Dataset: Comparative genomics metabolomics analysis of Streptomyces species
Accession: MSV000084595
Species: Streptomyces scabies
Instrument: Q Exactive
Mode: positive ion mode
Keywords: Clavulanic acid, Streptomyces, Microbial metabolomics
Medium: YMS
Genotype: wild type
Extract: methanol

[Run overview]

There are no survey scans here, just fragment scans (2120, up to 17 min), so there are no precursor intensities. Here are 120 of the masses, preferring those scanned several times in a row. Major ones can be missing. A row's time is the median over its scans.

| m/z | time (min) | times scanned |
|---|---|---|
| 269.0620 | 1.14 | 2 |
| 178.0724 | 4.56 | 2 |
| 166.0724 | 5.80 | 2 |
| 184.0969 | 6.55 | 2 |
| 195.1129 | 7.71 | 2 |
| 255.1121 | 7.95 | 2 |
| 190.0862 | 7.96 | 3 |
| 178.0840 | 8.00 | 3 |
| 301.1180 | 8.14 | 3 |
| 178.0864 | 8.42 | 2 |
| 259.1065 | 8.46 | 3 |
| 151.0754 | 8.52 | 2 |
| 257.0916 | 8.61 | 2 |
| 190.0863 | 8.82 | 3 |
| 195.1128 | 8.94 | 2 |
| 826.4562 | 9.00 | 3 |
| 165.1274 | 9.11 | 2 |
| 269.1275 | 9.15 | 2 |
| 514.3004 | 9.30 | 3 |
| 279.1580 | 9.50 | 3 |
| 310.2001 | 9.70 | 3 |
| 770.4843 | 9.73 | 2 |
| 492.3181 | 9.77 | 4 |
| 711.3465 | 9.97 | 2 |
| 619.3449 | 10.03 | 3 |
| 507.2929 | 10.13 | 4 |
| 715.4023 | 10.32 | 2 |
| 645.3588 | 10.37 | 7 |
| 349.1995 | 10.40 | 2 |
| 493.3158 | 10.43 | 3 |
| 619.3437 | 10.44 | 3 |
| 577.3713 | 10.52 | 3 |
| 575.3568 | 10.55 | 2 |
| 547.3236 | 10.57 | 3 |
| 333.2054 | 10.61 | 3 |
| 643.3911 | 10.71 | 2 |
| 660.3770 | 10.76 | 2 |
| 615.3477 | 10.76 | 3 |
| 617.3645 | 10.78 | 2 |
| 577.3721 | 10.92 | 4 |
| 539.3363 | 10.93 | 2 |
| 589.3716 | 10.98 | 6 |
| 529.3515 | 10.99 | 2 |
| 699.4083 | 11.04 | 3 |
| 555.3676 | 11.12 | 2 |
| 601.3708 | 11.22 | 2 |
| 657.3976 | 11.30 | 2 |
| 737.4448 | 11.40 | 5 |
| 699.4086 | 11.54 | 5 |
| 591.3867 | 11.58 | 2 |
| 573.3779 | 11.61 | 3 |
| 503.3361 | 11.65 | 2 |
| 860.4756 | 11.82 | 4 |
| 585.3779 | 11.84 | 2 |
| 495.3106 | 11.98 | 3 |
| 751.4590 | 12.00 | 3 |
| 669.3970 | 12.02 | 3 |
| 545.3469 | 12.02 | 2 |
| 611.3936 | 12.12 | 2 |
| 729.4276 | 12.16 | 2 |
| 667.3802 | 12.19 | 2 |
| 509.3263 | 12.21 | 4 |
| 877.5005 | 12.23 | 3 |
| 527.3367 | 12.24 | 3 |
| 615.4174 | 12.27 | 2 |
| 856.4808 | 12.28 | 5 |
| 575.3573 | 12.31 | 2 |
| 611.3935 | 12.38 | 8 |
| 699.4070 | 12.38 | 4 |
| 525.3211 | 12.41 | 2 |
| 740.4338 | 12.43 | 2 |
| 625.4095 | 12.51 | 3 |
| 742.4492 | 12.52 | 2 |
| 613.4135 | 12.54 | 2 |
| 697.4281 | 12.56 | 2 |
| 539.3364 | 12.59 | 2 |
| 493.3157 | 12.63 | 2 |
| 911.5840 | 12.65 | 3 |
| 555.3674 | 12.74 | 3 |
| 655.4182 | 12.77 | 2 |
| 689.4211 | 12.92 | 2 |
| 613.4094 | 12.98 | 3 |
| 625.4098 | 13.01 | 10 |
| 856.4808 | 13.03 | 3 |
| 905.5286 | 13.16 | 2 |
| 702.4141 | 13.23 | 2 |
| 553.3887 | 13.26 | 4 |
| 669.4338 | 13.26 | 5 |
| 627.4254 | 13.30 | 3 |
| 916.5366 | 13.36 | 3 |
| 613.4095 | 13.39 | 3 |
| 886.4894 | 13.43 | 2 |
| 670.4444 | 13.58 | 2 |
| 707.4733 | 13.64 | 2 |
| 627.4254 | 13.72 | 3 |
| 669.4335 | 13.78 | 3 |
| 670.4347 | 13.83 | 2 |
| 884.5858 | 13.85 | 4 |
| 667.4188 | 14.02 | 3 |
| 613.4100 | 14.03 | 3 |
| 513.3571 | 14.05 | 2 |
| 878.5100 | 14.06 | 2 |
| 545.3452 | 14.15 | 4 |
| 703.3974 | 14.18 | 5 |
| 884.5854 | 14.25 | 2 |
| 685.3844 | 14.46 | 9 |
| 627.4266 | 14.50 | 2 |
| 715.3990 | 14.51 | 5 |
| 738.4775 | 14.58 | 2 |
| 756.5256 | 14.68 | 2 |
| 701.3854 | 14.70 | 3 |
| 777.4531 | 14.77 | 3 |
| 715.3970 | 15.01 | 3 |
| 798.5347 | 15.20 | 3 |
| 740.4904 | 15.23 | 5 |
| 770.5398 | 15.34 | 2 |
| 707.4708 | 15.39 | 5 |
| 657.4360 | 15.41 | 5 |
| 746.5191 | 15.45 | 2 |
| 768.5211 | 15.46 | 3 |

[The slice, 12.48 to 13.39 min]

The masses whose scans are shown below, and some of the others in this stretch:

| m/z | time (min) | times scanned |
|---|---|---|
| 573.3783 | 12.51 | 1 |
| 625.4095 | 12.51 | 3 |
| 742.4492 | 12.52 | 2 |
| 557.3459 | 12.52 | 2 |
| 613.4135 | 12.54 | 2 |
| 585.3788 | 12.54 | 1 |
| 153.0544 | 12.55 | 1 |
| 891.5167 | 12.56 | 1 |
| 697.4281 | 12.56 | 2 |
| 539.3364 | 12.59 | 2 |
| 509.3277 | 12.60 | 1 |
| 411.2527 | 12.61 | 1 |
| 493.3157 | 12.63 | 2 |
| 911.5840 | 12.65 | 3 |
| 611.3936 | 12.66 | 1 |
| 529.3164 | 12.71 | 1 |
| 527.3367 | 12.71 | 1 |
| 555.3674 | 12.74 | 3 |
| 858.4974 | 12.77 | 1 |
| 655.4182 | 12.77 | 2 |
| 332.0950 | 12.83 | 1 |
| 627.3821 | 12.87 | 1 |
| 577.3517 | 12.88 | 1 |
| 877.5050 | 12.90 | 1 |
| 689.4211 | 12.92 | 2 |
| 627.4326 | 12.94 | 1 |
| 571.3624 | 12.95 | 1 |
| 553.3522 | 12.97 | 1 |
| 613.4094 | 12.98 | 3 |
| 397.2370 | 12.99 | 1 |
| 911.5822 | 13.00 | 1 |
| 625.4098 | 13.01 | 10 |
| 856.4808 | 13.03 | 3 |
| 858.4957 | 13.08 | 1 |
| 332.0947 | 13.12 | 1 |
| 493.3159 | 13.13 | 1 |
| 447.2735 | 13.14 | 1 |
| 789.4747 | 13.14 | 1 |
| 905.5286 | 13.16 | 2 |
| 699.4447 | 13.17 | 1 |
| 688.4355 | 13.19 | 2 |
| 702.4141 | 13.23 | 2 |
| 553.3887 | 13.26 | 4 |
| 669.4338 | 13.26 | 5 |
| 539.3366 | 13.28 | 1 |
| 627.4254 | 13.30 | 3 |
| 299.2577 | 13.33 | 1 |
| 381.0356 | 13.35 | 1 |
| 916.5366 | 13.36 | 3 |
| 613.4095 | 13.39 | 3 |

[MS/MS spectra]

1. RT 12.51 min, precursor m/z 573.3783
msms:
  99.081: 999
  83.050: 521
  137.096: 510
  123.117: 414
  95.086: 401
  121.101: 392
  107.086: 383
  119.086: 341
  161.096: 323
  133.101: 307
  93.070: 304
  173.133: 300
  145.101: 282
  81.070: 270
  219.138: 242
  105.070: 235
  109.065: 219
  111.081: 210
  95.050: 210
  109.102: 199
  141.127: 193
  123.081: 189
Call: Composition C34H53O7+; not identified further. Estimated probability 1.00.
Structure candidates for C34H52O7 [M+H]+, most likely first:
  0.10 COC1C(C)CC2C(=O)OC3CC(CC=C(C)CC(C)C=CC=C4COC1C42O)OC1(CCC(C)C(C(C)C)O1)C3
  0.90 none of these
Assigned peaks:
  81.070 = C6H9+
  83.050 = C5H7O+
  93.070 = C7H9+
  95.050 = C6H7O+
  95.086 = C7H11+
  99.081 = C6H11O+
  105.070 = C8H9+
  107.086 = C8H11+
  109.065 = C7H9O+
  109.102 = C8H13+
  111.081 = C7H11O+
  119.086 = C9H11+
  121.101 = C9H13+
  123.081 = C8H11O+
  123.117 = C9H15+
  133.101 = C10H13+
  137.096 = C9H13O+
  141.127 = C9H17O+
  145.101 = C11H13+
  161.096 = C11H13O+
  173.133 = C13H17+
  219.138 = C14H19O2+

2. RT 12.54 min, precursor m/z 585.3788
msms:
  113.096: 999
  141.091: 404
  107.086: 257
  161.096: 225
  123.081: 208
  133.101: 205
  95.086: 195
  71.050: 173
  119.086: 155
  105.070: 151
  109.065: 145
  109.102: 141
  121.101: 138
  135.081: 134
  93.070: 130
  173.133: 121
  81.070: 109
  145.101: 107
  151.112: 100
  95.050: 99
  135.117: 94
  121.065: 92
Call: Composition C35H53O7+; not identified further. Estimated probability 0.99.
Assigned peaks:
  71.050 = C4H7O+
  81.070 = C6H9+
  93.070 = C7H9+
  95.050 = C6H7O+
  95.086 = C7H11+
  105.070 = C8H9+
  107.086 = C8H11+
  109.065 = C7H9O+
  109.102 = C8H13+
  113.096 = C7H13O+
  119.086 = C9H11+
  121.065 = C8H9O+
  121.101 = C9H13+
  123.081 = C8H11O+
  133.101 = C10H13+
  135.081 = C9H11O+
  135.117 = C10H15+
  141.091 = C8H13O2+
  145.101 = C11H13+
  151.112 = C10H15O+
  161.096 = C11H13O+
  173.133 = C13H17+

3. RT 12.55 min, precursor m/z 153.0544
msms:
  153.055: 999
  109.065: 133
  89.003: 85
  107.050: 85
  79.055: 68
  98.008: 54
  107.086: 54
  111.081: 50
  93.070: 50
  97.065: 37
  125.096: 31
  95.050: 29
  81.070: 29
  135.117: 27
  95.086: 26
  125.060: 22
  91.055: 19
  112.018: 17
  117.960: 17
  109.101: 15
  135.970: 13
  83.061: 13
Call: C8H9O3+; most likely C8H8O3 as [M+H]+. No structure assigned. Estimated probability 0.78.
Assigned peaks:
  79.055 = C6H7+ (C2H2O3 lost)
  81.070 = C6H9+ (C2O3 lost)
  91.055 = C7H7+ (CH2O3 lost)
  95.050 = C6H7O+ (C2H2O2 lost)
  97.065 = C6H9O+ (C2O2 lost)
  107.050 = C7H7O+ (CH2O2 lost)
  109.065 = C7H9O+ (CO2 lost)
  125.060 = C7H9O2+ (CO lost)
  153.055 = C8H9O3+ (precursor)

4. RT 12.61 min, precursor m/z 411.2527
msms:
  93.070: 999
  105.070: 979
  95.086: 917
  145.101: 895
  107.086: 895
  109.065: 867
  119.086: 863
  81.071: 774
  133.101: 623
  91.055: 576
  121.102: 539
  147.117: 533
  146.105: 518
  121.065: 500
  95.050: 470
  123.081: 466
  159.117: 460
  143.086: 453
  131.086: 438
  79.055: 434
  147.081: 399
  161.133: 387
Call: Composition C26H35O4+; not identified further. Estimated probability 0.99.
Assigned peaks:
  79.055 = C6H7+
  81.071 = C6H9+
  91.055 = C7H7+
  93.070 = C7H9+
  95.050 = C6H7O+
  95.086 = C7H11+
  105.070 = C8H9+
  107.086 = C8H11+
  109.065 = C7H9O+
  119.086 = C9H11+
  121.065 = C8H9O+
  121.102 = C9H13+
  123.081 = C8H11O+
  131.086 = C10H11+
  133.101 = C10H13+
  143.086 = C11H11+
  145.101 = C11H13+
  147.081 = C10H11O+
  147.117 = C11H15+
  159.117 = C12H15+
  161.133 = C12H17+

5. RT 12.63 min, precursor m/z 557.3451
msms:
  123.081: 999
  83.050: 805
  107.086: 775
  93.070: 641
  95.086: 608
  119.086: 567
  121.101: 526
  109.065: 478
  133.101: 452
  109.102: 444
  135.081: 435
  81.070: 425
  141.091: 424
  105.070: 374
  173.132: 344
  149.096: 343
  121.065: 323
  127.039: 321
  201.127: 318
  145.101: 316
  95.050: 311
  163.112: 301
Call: C33H49O7+; most likely C33H48O7 as [M+H]+. No structure assigned. Estimated probability 0.80.
Structure candidates for C33H48O7 [M+H]+, most likely first:
  0.10 Kazusamycin, CCC(C=CC1OC(=O)C=CC1C)=CC(C)CC=CC(C)=CC(CO)C(=O)C(C)C(O)C(C)CC(C)=CC(=O)O
  0.90 none of these
Assigned peaks:
  81.070 = C6H9+
  83.050 = C5H7O+
  93.070 = C7H9+
  95.050 = C6H7O+
  95.086 = C7H11+
  105.070 = C8H9+
  107.086 = C8H11+
  109.065 = C7H9O+
  109.102 = C8H13+
  119.086 = C9H11+
  121.065 = C8H9O+
  121.101 = C9H13+
  123.081 = C8H11O+
  127.039 = C6H7O3+
  133.101 = C10H13+
  135.081 = C9H11O+
  141.091 = C8H13O2+
  145.101 = C11H13+
  149.096 = C10H13O+
  163.112 = C11H15O+
  173.132 = C13H17+
  201.127 = C14H17O+

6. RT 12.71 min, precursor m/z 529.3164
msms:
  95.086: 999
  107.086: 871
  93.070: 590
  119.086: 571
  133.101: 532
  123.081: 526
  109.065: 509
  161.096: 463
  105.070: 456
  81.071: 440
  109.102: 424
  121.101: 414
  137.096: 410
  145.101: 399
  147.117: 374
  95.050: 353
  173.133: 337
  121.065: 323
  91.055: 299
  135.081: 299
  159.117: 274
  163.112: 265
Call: Level 3: related to the [M+H]+ ion of carbenoxolone, CC1(C(=O)O)CCC2(C)CCC3(C)C(=CC(=O)C4C5(C)CCC(OC(=O)CCC(=O)O)C(C)(C)C5CCC43C)C2C1, with -C3H6 (-42.0470 Da). So [M+H]+ of C31H44O7. Treat the relationship as a lead only.
Assigned peaks:
  81.071 = C6H9+
  91.055 = C7H7+
  93.070 = C7H9+
  95.050 = C6H7O+
  95.086 = C7H11+
  105.070 = C8H9+
  107.086 = C8H11+
  109.065 = C7H9O+
  109.102 = C8H13+
  119.086 = C9H11+
  121.065 = C8H9O+
  121.101 = C9H13+
  123.081 = C8H11O+
  133.101 = C10H13+
  135.081 = C9H11O+
  145.101 = C11H13+
  147.117 = C11H15+
  159.117 = C12H15+
  161.096 = C11H13O+
  163.112 = C11H15O+
  173.133 = C13H17+

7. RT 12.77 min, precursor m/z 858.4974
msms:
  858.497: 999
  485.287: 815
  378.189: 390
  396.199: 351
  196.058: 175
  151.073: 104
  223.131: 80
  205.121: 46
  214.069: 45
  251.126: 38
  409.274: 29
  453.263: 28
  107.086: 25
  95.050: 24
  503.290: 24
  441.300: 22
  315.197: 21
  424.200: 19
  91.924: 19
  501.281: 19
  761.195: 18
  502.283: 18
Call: C45H73NNaO13+; most likely C45H73NO13 as [M+Na]+. No structure assigned. Estimated probability 0.98. Likely class: Macrolides and analogues.
Structure candidates for C45H73NO13 [M+Na]+, most likely first:
  0.15 CC=CC1OC(O)(C(C)C(O)C(C)C2OC(=O)C(OC)=CC(C)=CC(C)C(O)C(CC)CC(C)CC(C)=CC=CC2O)CC(OC2CC(O)C(OC(N)=O)C(C)O2)C1C (in silico)
  0.07 CC=CC1OC(C(C)C(O)C(C)C2OC(=O)C(OC)=CC(C)=CC(C)C(O)C(C)C(O)C(C)CC(C)=CC=CC2OC)CC(OC2CC(O)C(OC(N)=O)C(C)O2)C1C
  0.78 none of these
Assigned peaks:
  151.073 = C7H12NaO2+
  196.058 = C7H11NNaO4+
  205.121 = C11H18NaO2+
  214.069 = C7H13NNaO5+
  223.131 = C11H20NaO3+
  251.126 = C12H20NaO4+
  378.189 = C18H29NNaO6+
  396.199 = C18H31NNaO7+
  485.287 = C27H42NaO6+
  858.497 = C45H73NNaO13+ (precursor)

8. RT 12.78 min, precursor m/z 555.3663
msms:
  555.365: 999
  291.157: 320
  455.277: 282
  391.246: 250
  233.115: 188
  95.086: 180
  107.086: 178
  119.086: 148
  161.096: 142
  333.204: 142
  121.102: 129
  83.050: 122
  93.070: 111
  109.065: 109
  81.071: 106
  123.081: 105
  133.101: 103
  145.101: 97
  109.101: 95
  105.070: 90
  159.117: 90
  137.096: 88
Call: C32H52NaO6+; most likely C32H52O6 as [M+Na]+. No structure assigned. Estimated probability 0.79.
Assigned peaks:
  81.071 = C6H9+
  83.050 = C5H7O+
  93.070 = C7H9+
  95.086 = C7H11+
  105.070 = C8H9+
  107.086 = C8H11+
  109.065 = C7H9O+
  109.101 = C8H13+
  119.086 = C9H11+
  121.102 = C9H13+
  123.081 = C8H11O+
  133.101 = C10H13+
  137.096 = C9H13O+
  145.101 = C11H13+
  159.117 = C12H15+
  161.096 = C11H13O+
  233.115 = C12H18NaO3+
  291.157 = C15H24NaO4+
  333.204 = C18H30NaO4+
  391.246 = C21H36NaO5+ (C11H16O lost)
  455.277 = C26H40NaO5+ (C6H12O lost)
  555.365 = C32H52NaO6+ (precursor)

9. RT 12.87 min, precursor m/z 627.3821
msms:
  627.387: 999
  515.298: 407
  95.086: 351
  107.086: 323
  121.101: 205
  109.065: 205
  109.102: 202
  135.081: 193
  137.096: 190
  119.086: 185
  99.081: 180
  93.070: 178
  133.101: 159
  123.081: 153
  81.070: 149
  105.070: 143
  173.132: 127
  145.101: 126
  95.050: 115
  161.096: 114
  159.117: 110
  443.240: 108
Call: Low-mass fragments fit 173.132 C13H17+, 159.117 C12H15+, 145.101 C11H13+, 137.096 C9H13O+, 135.081 C9H11O+, 133.101 C10H13+, 123.081 C8H11O+, 121.101 C9H13+, 119.086 C9H11+, 109.102 C8H13+, 109.065 C7H9O+, 107.086 C8H11+, 105.070 C8H9+, 99.081 C6H11O+, 95.086 C7H11+, 95.050 C6H7O+, 93.070 C7H9+, 81.070 C6H9+.

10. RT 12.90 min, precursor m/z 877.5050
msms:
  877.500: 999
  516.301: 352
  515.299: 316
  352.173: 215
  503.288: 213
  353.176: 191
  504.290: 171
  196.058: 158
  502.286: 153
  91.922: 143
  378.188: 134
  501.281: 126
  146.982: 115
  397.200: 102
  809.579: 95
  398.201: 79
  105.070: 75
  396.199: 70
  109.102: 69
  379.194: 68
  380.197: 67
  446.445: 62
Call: Low-mass fragments fit 109.102 C8H13+, 105.070 C8H9+.

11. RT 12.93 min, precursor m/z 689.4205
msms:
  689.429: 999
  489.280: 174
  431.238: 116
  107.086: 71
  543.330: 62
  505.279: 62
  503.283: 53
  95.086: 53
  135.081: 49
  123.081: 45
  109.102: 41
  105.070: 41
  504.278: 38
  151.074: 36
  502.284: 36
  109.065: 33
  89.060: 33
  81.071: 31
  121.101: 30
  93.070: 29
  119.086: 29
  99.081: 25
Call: Low-mass fragments fit 135.081 C9H11O+, 123.081 C8H11O+, 121.101 C9H13+, 119.086 C9H11+, 109.102 C8H13+, 107.086 C8H11+, 105.070 C8H9+, 99.081 C6H11O+, 95.086 C7H11+, 93.070 C7H9+.

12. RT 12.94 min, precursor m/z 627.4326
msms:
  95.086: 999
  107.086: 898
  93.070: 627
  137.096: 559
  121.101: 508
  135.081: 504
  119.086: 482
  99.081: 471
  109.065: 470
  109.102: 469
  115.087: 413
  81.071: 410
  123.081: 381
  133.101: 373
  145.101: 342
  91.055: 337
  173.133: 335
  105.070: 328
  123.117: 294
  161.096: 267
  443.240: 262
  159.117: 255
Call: Formula candidates: C32H59N4O8+, score 0.24. Low-mass fragments fit 173.133 C13H17+, 159.117 C12H15+, 145.101 C11H13+, 137.096 C9H13O+, 135.081 C9H11O+, 133.101 C10H13+, 123.117 C9H15+, 123.081 C8H11O+, 121.101 C9H13+, 119.086 C9H11+, 115.087 C5H11N2O+, 109.102 C8H13+, 109.065 C7H9O+, 107.086 C8H11+, 105.070 C8H9+, 99.081 C6H11O+, 95.086 C7H11+, 93.070 C7H9+, 91.055 C7H7+. Often a marker: 91.055 (benzyl or tropylium); isomers are possible.

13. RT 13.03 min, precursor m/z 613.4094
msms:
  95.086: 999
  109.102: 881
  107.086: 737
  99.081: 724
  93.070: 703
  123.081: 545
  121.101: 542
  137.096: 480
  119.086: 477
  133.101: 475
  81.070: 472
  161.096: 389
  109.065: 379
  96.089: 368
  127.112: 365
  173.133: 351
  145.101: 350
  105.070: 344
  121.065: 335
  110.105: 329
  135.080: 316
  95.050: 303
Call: Composition C37H57O7+; not identified further. Estimated probability 0.93.
Assigned peaks:
  81.070 = C6H9+
  93.070 = C7H9+
  95.050 = C6H7O+
  95.086 = C7H11+
  99.081 = C6H11O+
  105.070 = C8H9+
  107.086 = C8H11+
  109.065 = C7H9O+
  109.102 = C8H13+
  119.086 = C9H11+
  121.065 = C8H9O+
  121.101 = C9H13+
  123.081 = C8H11O+
  127.112 = C8H15O+
  133.101 = C10H13+
  135.080 = C9H11O+
  137.096 = C9H13O+
  145.101 = C11H13+
  161.096 = C11H13O+
  173.133 = C13H17+

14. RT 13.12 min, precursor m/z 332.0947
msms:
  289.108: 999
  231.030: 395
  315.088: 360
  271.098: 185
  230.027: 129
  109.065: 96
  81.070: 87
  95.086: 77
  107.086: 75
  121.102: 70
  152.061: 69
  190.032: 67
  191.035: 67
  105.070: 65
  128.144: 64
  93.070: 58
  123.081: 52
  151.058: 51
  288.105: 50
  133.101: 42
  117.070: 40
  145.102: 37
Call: Low-mass fragments fit 128.144 C8H18N+, 123.081 C8H11O+, 121.102 C9H13+, 109.065 C7H9O+, 107.086 C8H11+, 105.070 C8H9+, 95.086 C7H11+, 93.070 C7H9+, 81.070 C6H9+.

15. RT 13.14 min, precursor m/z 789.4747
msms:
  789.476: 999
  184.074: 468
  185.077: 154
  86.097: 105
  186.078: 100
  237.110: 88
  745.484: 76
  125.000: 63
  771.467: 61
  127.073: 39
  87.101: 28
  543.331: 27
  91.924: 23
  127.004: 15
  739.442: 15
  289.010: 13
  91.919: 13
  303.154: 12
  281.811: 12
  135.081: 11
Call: Precursor loses H2O to 771.467. Low-mass fragments fit 86.097 C5H12N+.

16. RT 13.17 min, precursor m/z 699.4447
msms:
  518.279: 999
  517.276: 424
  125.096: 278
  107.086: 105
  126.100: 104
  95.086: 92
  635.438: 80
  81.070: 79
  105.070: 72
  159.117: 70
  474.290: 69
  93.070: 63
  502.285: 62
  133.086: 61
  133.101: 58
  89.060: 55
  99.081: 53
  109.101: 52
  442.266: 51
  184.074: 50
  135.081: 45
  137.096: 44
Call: Low-mass fragments fit 159.117 C12H15+, 133.101 C10H13+, 133.086 C6H13O3+, 125.096 C8H13O+, 109.101 C8H13+, 107.086 C8H11+, 105.070 C8H9+, 99.081 C6H11O+, 95.086 C7H11+, 93.070 C7H9+, 89.060 C4H9O2+, 81.070 C6H9+.

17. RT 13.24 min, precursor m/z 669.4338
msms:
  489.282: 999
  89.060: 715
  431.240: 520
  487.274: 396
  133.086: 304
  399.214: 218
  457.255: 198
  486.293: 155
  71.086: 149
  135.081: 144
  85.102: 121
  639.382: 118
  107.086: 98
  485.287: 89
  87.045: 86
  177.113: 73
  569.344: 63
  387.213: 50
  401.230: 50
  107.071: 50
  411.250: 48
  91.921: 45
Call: Low-mass fragments fit 135.081 C9H11O+, 133.086 C6H13O3+, 107.086 C8H11+, 89.060 C4H9O2+, 87.045 C4H7O2+, 85.102 C6H13+. Often a marker: 133.086 (polyethylene glycol unit), 89.060 (polyethylene glycol unit); isomers are possible.

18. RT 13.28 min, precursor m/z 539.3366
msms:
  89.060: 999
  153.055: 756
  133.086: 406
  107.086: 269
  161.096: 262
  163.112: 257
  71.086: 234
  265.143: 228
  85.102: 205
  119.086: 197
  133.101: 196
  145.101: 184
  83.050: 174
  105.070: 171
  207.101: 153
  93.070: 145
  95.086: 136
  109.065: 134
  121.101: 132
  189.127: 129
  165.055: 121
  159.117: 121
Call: Best ion formula, uncertain: C33H47O6+. This ion alone may not settle the call. Estimated probability 0.81.
Assigned peaks:
  71.086 = C5H11+
  83.050 = C5H7O+
  85.102 = C6H13+
  93.070 = C7H9+
  95.086 = C7H11+
  105.070 = C8H9+
  107.086 = C8H11+
  109.065 = C7H9O+
  119.086 = C9H11+
  121.101 = C9H13+
  133.101 = C10H13+
  145.101 = C11H13+
  153.055 = C8H9O3+
  159.117 = C12H15+
  161.096 = C11H13O+
  163.112 = C11H15O+
  165.055 = C9H9O3+
  189.127 = C13H17O+
  207.101 = C12H15O3+
  265.143 = C15H21O4+

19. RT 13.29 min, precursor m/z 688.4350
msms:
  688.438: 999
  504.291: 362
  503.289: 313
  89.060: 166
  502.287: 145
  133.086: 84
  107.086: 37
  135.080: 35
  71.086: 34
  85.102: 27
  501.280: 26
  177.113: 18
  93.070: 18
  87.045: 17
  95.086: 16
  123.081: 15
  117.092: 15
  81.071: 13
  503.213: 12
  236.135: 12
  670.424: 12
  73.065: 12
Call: Low-mass fragments fit 135.080 C9H11O+, 133.086 C6H13O3+, 107.086 C8H11+, 93.070 C7H9+, 89.060 C4H9O2+, 71.086 C5H11+. Often a marker: 133.086 (polyethylene glycol unit), 89.060 (polyethylene glycol unit); isomers are possible.

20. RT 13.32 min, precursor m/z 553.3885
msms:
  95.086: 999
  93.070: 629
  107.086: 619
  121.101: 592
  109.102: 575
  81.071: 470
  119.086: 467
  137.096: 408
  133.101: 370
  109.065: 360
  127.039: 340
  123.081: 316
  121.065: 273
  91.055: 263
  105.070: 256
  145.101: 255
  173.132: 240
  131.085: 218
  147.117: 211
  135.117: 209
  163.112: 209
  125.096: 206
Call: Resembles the [M+H]+ spectrum of a known compound (COC(=O)C1(C)CCC2(C)CCC3(C)C(=C2C1)CC(=O)C1C2(C)CCC(=O)C(C)(C)C2CCC13C, m/z 483.3469); the precursor differs by +C4H6O. That gives C35H52O5 ([M+H]+). The link is tentative.
Assigned peaks:
  81.071 = C6H9+
  91.055 = C7H7+
  93.070 = C7H9+
  95.086 = C7H11+
  105.070 = C8H9+
  107.086 = C8H11+
  109.065 = C7H9O+
  109.102 = C8H13+
  119.086 = C9H11+
  121.065 = C8H9O+
  121.101 = C9H13+
  123.081 = C8H11O+
  131.085 = C10H11+
  133.101 = C10H13+
  135.117 = C10H15+
  137.096 = C9H13O+
  145.101 = C11H13+
  147.117 = C11H15+
  163.112 = C11H15O+
  173.132 = C13H17+

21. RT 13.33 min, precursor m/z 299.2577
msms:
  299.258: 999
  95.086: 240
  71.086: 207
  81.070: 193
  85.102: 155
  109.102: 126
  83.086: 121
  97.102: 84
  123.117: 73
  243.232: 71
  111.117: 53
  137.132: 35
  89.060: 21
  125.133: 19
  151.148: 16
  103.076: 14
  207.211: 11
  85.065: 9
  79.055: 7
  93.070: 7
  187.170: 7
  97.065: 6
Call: A weak lead: MG 15:0, C18H36O4, [M+H-H2O]+. Estimated probability 0.56.
Assigned peaks:
  71.086 = C5H11+
  81.070 = C6H9+
  83.086 = C6H11+
  85.102 = C6H13+
  95.086 = C7H11+
  97.102 = C7H13+
  103.076 = C5H11O2+ (C13H24O lost)
  109.102 = C8H13+ (C10H22O3 lost)
  111.117 = C8H15+ (C10H20O3 lost)
  123.117 = C9H15+ (C9H20O3 lost)
  125.133 = C9H17+ (C9H18O3 lost)
  137.132 = C10H17+ (C8H18O3 lost)
  151.148 = C11H19+ (C7H16O3 lost)
  207.211 = C15H27+ (C3H8O3 lost)
  243.232 = C15H31O2+ (C3H4O lost)
  299.258 = C18H35O3+ (precursor)

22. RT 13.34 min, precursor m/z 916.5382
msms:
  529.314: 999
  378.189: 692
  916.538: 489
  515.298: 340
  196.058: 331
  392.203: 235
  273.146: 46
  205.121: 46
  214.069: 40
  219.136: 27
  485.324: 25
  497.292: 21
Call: Best ion formula, uncertain: C48H79NNaO14+. Estimated probability 0.65.
Assigned peaks:
  196.058 = C7H11NNaO4+
  205.121 = C11H18NaO2+
  273.146 = C15H22NaO3+
  378.189 = C18H29NNaO6+
  515.298 = C28H44NaO7+
  529.314 = C29H46NaO7+
  916.538 = C48H79NNaO14+ (precursor)

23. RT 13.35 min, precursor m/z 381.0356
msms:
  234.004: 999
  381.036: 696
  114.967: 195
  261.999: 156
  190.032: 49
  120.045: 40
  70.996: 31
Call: Best ion formula, uncertain: C19H13N2O3S2+. Estimated probability 0.67.
Assigned peaks:
  114.967 = C4H3S2+
  190.032 = C10H8NOS+ (C9H5NO2S lost)
  234.004 = C11H8NOS2+ (C8H5NO2 lost)
  261.999 = C12H8NO2S2+ (C7H5NO lost)
  381.036 = C19H13N2O3S2+ (precursor)

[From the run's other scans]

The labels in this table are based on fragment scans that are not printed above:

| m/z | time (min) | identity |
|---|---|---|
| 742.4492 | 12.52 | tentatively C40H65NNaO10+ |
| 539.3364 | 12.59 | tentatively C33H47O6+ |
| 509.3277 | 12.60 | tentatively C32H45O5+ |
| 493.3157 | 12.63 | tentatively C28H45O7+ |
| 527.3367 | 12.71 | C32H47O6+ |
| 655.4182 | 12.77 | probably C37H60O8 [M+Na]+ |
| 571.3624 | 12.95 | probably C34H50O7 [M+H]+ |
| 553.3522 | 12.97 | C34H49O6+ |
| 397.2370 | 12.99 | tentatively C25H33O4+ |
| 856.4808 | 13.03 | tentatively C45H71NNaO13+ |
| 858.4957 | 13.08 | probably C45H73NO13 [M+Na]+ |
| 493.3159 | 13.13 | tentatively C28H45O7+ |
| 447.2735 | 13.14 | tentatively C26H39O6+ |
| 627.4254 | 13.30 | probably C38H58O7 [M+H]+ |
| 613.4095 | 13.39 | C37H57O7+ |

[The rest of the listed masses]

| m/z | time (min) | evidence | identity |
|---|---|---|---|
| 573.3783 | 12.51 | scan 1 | C34H53O7+ |
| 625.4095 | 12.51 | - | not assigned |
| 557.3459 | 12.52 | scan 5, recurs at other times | probably C33H48O7 [M+H]+ (perhaps background, or a peak's tail) |
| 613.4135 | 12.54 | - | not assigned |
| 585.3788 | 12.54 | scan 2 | C35H53O7+ |
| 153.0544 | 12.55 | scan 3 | probably C8H8O3 [M+H]+ |
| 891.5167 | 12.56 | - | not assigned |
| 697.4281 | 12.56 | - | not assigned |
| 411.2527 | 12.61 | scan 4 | C26H35O4+ |
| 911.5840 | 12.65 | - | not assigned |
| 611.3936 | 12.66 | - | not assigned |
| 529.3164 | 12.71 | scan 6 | probably C31H44O7 [M+H]+ |
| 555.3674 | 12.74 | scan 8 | probably C32H52O6 [M+Na]+ |
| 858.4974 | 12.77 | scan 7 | probably C45H73NO13 [M+Na]+ |
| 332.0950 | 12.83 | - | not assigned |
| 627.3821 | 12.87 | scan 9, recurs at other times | not assigned (perhaps background, or a peak's tail) |
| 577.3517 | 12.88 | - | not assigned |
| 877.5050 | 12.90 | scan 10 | not assigned |
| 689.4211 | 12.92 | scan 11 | not assigned |
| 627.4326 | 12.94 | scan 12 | not assigned |
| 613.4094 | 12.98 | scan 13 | C37H57O7+ |
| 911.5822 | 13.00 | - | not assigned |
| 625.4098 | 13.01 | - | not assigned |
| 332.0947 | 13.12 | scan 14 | not assigned |
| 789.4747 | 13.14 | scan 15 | not assigned |
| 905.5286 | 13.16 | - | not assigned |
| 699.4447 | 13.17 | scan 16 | not assigned |
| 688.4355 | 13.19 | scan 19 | not assigned |
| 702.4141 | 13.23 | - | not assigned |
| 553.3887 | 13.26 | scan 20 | probably C35H52O5 [M+H]+ |
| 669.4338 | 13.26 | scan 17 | not assigned |
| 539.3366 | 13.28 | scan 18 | tentatively C33H47O6+ |
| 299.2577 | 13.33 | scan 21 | tentatively MG 15:0, C18H36O4 [M+H-H2O]+ |
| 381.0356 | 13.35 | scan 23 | tentatively C19H13N2O3S2+ |
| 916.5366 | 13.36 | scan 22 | tentatively C48H79NNaO14+ |